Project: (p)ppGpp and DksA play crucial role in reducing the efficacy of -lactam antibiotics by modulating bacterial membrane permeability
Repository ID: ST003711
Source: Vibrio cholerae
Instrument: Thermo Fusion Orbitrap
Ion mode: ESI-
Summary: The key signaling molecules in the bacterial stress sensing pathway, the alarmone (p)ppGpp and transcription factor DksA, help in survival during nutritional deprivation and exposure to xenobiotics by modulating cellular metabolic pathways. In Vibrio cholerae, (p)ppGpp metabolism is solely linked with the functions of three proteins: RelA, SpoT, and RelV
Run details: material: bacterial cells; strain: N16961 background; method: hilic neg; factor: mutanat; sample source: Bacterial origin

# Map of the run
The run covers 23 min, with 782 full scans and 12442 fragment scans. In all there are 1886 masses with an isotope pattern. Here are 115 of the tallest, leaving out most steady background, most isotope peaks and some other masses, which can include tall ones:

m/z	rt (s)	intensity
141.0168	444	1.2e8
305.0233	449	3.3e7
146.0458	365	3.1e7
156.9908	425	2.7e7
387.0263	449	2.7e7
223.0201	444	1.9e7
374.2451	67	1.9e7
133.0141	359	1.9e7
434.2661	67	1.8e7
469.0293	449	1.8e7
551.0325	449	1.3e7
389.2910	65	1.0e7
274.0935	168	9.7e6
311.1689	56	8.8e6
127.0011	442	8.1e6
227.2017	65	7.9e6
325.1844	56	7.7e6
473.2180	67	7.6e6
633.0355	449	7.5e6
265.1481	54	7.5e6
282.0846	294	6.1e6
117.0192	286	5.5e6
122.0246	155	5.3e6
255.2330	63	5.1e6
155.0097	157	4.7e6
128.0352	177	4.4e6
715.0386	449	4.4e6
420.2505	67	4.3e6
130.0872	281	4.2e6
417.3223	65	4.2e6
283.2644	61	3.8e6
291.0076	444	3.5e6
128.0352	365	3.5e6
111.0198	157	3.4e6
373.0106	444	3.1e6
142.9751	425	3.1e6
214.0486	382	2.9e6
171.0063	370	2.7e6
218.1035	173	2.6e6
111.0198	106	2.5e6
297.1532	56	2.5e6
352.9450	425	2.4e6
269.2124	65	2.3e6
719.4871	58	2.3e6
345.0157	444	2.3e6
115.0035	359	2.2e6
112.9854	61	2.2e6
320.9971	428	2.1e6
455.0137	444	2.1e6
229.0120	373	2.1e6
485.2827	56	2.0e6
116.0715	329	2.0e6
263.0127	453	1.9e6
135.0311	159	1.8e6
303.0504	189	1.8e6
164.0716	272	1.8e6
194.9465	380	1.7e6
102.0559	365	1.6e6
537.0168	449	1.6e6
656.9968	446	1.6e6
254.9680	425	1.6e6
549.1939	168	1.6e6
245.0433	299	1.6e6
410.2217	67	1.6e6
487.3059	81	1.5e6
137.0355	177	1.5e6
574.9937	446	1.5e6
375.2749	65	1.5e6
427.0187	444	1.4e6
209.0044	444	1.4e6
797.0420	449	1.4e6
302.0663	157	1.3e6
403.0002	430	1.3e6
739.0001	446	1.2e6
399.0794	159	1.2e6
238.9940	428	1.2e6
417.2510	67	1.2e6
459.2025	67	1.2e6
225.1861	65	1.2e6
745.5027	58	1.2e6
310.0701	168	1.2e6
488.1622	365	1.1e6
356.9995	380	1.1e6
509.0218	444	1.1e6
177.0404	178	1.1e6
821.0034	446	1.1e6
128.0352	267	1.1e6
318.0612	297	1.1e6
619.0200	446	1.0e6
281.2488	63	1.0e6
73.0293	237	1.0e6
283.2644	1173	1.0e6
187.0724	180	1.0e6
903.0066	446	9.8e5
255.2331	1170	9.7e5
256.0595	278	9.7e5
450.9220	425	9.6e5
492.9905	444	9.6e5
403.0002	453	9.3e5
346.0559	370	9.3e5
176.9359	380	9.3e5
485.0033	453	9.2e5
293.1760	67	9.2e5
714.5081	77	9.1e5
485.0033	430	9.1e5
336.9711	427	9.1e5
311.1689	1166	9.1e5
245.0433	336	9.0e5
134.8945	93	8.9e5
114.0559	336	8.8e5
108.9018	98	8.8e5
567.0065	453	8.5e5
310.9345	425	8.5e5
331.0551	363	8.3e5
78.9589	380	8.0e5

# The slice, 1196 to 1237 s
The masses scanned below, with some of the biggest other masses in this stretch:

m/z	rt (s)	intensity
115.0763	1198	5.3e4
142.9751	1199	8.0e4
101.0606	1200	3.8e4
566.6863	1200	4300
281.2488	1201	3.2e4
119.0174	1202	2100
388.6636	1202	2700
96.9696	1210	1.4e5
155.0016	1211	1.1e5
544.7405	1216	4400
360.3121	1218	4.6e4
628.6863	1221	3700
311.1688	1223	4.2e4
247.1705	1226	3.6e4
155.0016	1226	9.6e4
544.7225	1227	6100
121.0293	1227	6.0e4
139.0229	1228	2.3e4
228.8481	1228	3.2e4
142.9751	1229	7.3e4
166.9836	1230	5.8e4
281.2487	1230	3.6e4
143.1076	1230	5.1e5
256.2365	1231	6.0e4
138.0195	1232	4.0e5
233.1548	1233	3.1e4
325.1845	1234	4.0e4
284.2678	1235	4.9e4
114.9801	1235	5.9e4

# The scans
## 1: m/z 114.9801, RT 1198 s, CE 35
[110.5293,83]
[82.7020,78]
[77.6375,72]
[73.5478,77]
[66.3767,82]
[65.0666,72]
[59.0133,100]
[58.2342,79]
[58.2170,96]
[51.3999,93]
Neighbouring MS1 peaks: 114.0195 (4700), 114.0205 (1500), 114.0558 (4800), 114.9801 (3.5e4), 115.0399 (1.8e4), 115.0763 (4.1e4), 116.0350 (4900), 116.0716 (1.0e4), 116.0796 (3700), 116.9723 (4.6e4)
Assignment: Ion formula probably CH4ClO4-. Another ion of the same compound would help confirm this. Much of the strong signal is not assigned to this ion. The spectrum may be mixed.

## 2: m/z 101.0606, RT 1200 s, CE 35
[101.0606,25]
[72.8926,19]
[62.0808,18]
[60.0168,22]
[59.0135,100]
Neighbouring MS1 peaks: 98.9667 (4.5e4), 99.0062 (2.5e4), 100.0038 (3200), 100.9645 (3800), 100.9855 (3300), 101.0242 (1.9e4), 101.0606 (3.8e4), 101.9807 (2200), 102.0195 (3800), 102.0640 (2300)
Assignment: Neutral losses: C3H6 to 59.0135. Ion formula probably C5H9O2-.

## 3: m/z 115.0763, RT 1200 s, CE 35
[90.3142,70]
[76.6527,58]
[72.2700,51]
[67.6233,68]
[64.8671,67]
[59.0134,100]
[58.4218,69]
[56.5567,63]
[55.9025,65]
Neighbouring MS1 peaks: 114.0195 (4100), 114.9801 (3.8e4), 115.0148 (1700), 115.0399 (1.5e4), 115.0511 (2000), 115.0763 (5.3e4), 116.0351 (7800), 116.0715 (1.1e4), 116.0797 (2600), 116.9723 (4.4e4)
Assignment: Neutral losses: C4H8 to 59.0134. Ion formula probably C6H11O2-. A better scan would help confirm this. Much of the strong signal is not assigned to this ion. The spectrum may be mixed.

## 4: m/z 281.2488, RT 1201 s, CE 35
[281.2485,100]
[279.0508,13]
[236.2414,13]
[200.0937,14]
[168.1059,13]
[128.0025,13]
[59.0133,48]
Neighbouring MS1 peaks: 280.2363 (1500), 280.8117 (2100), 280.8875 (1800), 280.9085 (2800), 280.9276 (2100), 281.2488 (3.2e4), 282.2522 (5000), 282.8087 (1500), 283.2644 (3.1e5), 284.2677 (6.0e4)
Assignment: Ion formula probably C18H33O2-.

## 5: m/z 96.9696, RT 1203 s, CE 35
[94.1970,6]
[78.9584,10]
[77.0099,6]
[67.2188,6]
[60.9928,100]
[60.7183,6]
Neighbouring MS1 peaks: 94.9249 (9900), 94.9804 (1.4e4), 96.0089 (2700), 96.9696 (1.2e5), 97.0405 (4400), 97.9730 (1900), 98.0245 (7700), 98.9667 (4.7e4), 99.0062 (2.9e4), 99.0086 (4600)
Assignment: Neutral losses: H2O to 78.9584, HCl to 60.9928. Ion CH2ClO3-, likely [M-H]- of CH3ClO3; structure open. A better scan would help confirm this.
Candidates, with the chance of each:
chloromethanetriol, OC(O)(O)Cl as [M-H]- (29%)
Carbonic acid, O=C(O)O as [M+Cl]- (10%)
something else (61%)

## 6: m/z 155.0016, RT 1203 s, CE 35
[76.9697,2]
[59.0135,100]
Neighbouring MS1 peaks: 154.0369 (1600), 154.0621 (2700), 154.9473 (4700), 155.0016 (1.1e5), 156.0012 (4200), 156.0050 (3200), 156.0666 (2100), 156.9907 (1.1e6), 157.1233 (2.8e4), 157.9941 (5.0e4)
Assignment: Ion formula probably C3H7O5S-. The call may need more than this one scan.
Candidates for C3H8O5S [M-H]-, with the chance of each:
LLQ, O=S(=O)(O)CC(O)CO (45%)
2,2-dihydroxypropane-1-sulfonic acid, CC(O)(O)CS(=O)(=O)O (3%)
something else (52%)

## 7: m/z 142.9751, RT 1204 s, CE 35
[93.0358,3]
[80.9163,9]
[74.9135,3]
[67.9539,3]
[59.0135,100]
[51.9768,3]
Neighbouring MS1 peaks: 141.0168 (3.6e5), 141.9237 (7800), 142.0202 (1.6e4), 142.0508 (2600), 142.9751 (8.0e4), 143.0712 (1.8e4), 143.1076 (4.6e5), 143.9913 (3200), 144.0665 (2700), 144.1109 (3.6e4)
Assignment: Ion formula probably C2H4ClO5-. Another ion of the same compound would help confirm this. The spectrum may be mixed.

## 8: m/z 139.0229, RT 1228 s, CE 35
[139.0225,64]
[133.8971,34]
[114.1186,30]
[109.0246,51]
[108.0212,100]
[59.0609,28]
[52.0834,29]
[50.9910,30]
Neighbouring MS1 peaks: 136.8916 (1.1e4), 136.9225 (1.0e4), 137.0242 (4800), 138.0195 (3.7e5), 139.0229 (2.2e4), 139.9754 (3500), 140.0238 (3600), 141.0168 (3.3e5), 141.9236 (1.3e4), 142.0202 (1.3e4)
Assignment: Ion formula C6H4NO3-; adduct and structure open. What was isolated is the M+1 isotope of that ion.

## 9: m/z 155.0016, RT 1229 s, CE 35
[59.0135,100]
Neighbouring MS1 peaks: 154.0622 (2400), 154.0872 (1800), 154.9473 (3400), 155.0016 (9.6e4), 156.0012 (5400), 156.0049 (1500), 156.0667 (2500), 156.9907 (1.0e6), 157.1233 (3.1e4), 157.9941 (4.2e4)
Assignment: Ion formula probably C3H7O5S-. The call may need more than this one scan.
Candidates for C3H8O5S [M-H]-, with the chance of each:
LLQ, O=S(=O)(O)CC(O)CO (45%)
2,2-dihydroxypropane-1-sulfonic acid, CC(O)(O)CS(=O)(=O)O (3%)
something else (52%)

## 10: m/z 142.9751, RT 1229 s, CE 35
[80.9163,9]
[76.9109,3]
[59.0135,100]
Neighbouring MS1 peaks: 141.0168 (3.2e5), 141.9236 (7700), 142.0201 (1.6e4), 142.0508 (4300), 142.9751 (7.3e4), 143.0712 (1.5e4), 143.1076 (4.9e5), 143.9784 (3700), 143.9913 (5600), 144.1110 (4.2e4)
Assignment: Ion formula probably C2H4ClO5-. Another ion of the same compound would help confirm this. The spectrum may be mixed.

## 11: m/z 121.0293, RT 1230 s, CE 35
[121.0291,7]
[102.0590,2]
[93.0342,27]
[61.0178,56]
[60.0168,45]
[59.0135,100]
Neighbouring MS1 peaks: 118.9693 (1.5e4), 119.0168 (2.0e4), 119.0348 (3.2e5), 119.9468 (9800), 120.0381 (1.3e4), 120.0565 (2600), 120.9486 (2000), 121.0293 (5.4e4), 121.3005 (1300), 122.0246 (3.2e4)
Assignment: Neutral losses: CO to 93.0342. Ion C7H5O2-, likely [M-H]- of C7H6O2; structure open.

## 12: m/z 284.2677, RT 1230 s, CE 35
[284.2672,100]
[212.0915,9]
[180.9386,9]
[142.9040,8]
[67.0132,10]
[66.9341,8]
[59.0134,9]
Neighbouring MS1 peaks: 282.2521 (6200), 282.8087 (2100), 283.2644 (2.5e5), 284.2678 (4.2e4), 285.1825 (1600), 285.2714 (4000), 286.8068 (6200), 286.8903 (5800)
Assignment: Ion formula probably C18H35O2-. What was isolated is the M+1 isotope of that ion.

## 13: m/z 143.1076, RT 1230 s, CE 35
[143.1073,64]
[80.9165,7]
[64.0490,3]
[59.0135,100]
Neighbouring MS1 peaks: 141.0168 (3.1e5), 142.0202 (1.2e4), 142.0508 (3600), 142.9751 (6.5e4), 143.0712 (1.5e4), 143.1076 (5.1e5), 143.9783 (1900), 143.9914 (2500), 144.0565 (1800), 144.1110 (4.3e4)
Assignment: Ion C8H15O2-, likely [M-H]- of C8H16O2; structure open.
Candidates for C8H16O2 [M-H]-, with the chance of each:
Hexyl acetate, CCCCCCOC(C)=O (25%)
something else (75%)

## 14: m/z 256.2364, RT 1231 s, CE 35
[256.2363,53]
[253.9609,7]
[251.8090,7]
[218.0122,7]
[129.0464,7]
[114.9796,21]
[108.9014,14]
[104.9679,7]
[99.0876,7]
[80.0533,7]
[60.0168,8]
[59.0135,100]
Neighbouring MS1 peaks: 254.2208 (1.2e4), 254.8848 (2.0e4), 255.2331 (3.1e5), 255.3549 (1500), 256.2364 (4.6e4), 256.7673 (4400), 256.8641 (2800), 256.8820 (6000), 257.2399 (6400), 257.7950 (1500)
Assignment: Ion formula C16H31O2-; adduct and structure open. What was isolated is the M+1 isotope of that ion.

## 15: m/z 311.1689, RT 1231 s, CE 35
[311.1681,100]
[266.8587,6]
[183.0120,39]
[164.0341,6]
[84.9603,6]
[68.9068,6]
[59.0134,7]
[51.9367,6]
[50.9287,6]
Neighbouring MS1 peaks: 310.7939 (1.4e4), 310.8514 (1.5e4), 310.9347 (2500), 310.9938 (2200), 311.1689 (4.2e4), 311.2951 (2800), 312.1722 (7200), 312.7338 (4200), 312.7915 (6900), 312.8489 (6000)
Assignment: Ion C17H27O3S-, likely [M-H]- of C17H28O3S; structure open. Likely class: Benzene and substituted derivatives. A better scan would help confirm this.
Candidates for C17H28O3S [M-H]-, with the chance of each:
4-undecan-3-ylbenzenesulfonic acid, CCCCCCCCC(CC)c1ccc(S(=O)(=O)O)cc1 (12%)
4-undecan-6-ylbenzenesulfonic acid, CCCCCC(CCCCC)c1ccc(S(=O)(=O)O)cc1 (10%)
C11-LAS, CCCCCCC(CCCC)c1ccc(S(=O)(=O)O)cc1 (6%)
4-undecan-2-ylbenzenesulfonic acid, CCCCCCCCCC(C)c1ccc(S(=O)(=O)O)cc1 (6%)
something else (66%)

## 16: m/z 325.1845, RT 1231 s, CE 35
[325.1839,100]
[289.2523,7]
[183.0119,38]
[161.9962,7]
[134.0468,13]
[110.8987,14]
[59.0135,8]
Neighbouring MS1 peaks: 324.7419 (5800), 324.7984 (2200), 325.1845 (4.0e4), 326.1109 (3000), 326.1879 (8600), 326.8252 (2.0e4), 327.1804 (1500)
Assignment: Ion C18H29O3S-, likely [M-H]- of C18H30O3S; structure open. Likely class: Benzene and substituted derivatives. A better scan would help confirm this.
Candidates for C18H30O3S [M-H]-, with the chance of each:
3-dodecan-3-ylbenzenesulfonic acid, CCCCCCCCCC(CC)c1cccc(S(=O)(=O)O)c1 (14%)
4-dodecan-3-ylbenzenesulfonic acid, CCCCCCCCCC(CC)c1ccc(S(=O)(=O)O)cc1 (11%)
CCCCCCCCCCC(C)c1cccc(S(=O)(=O)O)c1 (in silico) (6%)
4-dodecan-2-ylbenzenesulfonic acid, CCCCCCCCCCC(C)c1ccc(S(=O)(=O)O)cc1 (3%)
something else (66%)

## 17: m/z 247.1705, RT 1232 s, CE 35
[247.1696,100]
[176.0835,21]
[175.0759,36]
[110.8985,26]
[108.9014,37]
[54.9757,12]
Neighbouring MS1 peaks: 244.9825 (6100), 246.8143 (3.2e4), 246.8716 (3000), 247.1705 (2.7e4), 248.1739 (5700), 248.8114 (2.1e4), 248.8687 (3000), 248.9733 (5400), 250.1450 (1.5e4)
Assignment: Ion formula probably C16H23O2-. The spectrum may be mixed.

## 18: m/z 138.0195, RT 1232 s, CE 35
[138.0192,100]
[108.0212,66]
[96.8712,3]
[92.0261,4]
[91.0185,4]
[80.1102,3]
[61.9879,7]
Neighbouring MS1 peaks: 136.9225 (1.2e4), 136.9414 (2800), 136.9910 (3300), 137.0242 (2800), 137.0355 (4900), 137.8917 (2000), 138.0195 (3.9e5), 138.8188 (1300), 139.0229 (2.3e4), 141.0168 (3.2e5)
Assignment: Ion formula C6H4NO3-; adduct and structure open.

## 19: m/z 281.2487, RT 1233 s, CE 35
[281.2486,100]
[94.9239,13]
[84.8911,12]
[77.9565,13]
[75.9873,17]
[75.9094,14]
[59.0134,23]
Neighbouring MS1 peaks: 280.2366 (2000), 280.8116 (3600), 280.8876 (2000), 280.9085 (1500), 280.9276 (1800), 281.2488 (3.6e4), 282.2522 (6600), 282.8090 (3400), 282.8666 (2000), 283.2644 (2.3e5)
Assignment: Ion formula probably C18H33O2-.

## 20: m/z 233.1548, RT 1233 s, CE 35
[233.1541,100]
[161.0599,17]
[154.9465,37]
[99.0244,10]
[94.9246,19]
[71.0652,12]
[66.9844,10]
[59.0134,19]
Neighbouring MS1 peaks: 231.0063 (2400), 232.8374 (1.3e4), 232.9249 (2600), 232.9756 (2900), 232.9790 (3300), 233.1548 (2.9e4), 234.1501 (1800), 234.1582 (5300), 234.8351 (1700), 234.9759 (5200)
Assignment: Ion formula probably C15H21O2-.

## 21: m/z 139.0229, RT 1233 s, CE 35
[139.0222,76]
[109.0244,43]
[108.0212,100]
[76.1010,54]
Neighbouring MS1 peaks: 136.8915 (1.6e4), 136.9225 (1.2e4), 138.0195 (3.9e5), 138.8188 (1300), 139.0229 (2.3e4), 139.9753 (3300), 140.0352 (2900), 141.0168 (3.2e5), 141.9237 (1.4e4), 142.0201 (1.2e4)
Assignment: Ion formula C6H4NO3-; adduct and structure open. What was isolated is the M+1 isotope of that ion.

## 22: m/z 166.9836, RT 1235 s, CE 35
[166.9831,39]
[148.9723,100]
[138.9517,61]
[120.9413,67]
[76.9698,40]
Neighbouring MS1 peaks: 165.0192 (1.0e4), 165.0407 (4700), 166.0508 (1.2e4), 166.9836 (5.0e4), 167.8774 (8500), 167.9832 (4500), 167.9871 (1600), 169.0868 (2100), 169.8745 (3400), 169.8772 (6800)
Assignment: Reads as inorganic or metal-containing ion.

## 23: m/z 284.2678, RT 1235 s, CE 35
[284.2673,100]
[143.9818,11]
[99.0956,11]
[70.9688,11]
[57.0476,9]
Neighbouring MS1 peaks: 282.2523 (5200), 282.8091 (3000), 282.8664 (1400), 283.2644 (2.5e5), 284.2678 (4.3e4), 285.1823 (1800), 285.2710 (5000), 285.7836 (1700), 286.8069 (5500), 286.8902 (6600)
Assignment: Ion formula probably C18H35O2-. What was isolated is the M+1 isotope of that ion.

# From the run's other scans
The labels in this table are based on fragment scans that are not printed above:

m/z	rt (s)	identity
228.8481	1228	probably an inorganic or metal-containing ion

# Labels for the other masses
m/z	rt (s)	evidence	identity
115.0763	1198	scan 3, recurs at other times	tentatively C6H11O2- (the spectrum may be mixed) (perhaps background, or a peak's tail)
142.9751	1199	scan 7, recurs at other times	tentatively C2H4ClO5- (the spectrum may be mixed) (perhaps background, or a peak's tail)
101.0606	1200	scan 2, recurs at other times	tentatively C5H9O2- (perhaps background, or a peak's tail)
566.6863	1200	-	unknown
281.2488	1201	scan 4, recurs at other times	tentatively C18H33O2- (perhaps background, or a peak's tail)
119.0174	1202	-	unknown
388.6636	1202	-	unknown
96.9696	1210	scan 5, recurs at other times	probably CH3ClO3 [M-H]- (perhaps background, or a peak's tail)
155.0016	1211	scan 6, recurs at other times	tentatively C3H7O5S- (perhaps background, or a peak's tail)
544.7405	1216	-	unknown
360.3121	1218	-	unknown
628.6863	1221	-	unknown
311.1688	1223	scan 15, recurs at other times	probably C17H28O3S [M-H]- (perhaps background, or a peak's tail)
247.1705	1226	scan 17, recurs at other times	tentatively C16H23O2- (the spectrum may be mixed) (perhaps background, or a peak's tail)
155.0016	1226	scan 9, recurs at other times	tentatively C3H7O5S- (perhaps background, or a peak's tail)
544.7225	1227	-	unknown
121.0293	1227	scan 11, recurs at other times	probably C7H6O2 [M-H]- (perhaps background, or a peak's tail)
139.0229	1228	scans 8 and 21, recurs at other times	perhaps an isotope peak of C6H4NO3- (perhaps background, or a peak's tail)
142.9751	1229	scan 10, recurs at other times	tentatively C2H4ClO5- (the spectrum may be mixed) (perhaps background, or a peak's tail)
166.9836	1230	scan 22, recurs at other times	probably an inorganic or metal-containing ion (perhaps background, or a peak's tail)
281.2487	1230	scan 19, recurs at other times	tentatively C18H33O2- (perhaps background, or a peak's tail)
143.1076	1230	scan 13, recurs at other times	probably C8H16O2 [M-H]- (perhaps background, or a peak's tail)
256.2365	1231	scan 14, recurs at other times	perhaps an isotope peak of C16H31O2- (perhaps background, or a peak's tail)
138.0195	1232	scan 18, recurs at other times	probably C6H4NO3- (perhaps background, or a peak's tail)
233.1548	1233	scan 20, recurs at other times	tentatively C15H21O2- (perhaps background, or a peak's tail)
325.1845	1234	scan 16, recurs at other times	probably C18H30O3S [M-H]- (perhaps background, or a peak's tail)
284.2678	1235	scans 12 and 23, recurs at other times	perhaps an isotope peak of C18H35O2- (perhaps background, or a peak's tail)
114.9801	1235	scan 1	tentatively CH4ClO4- (the spectrum may be mixed)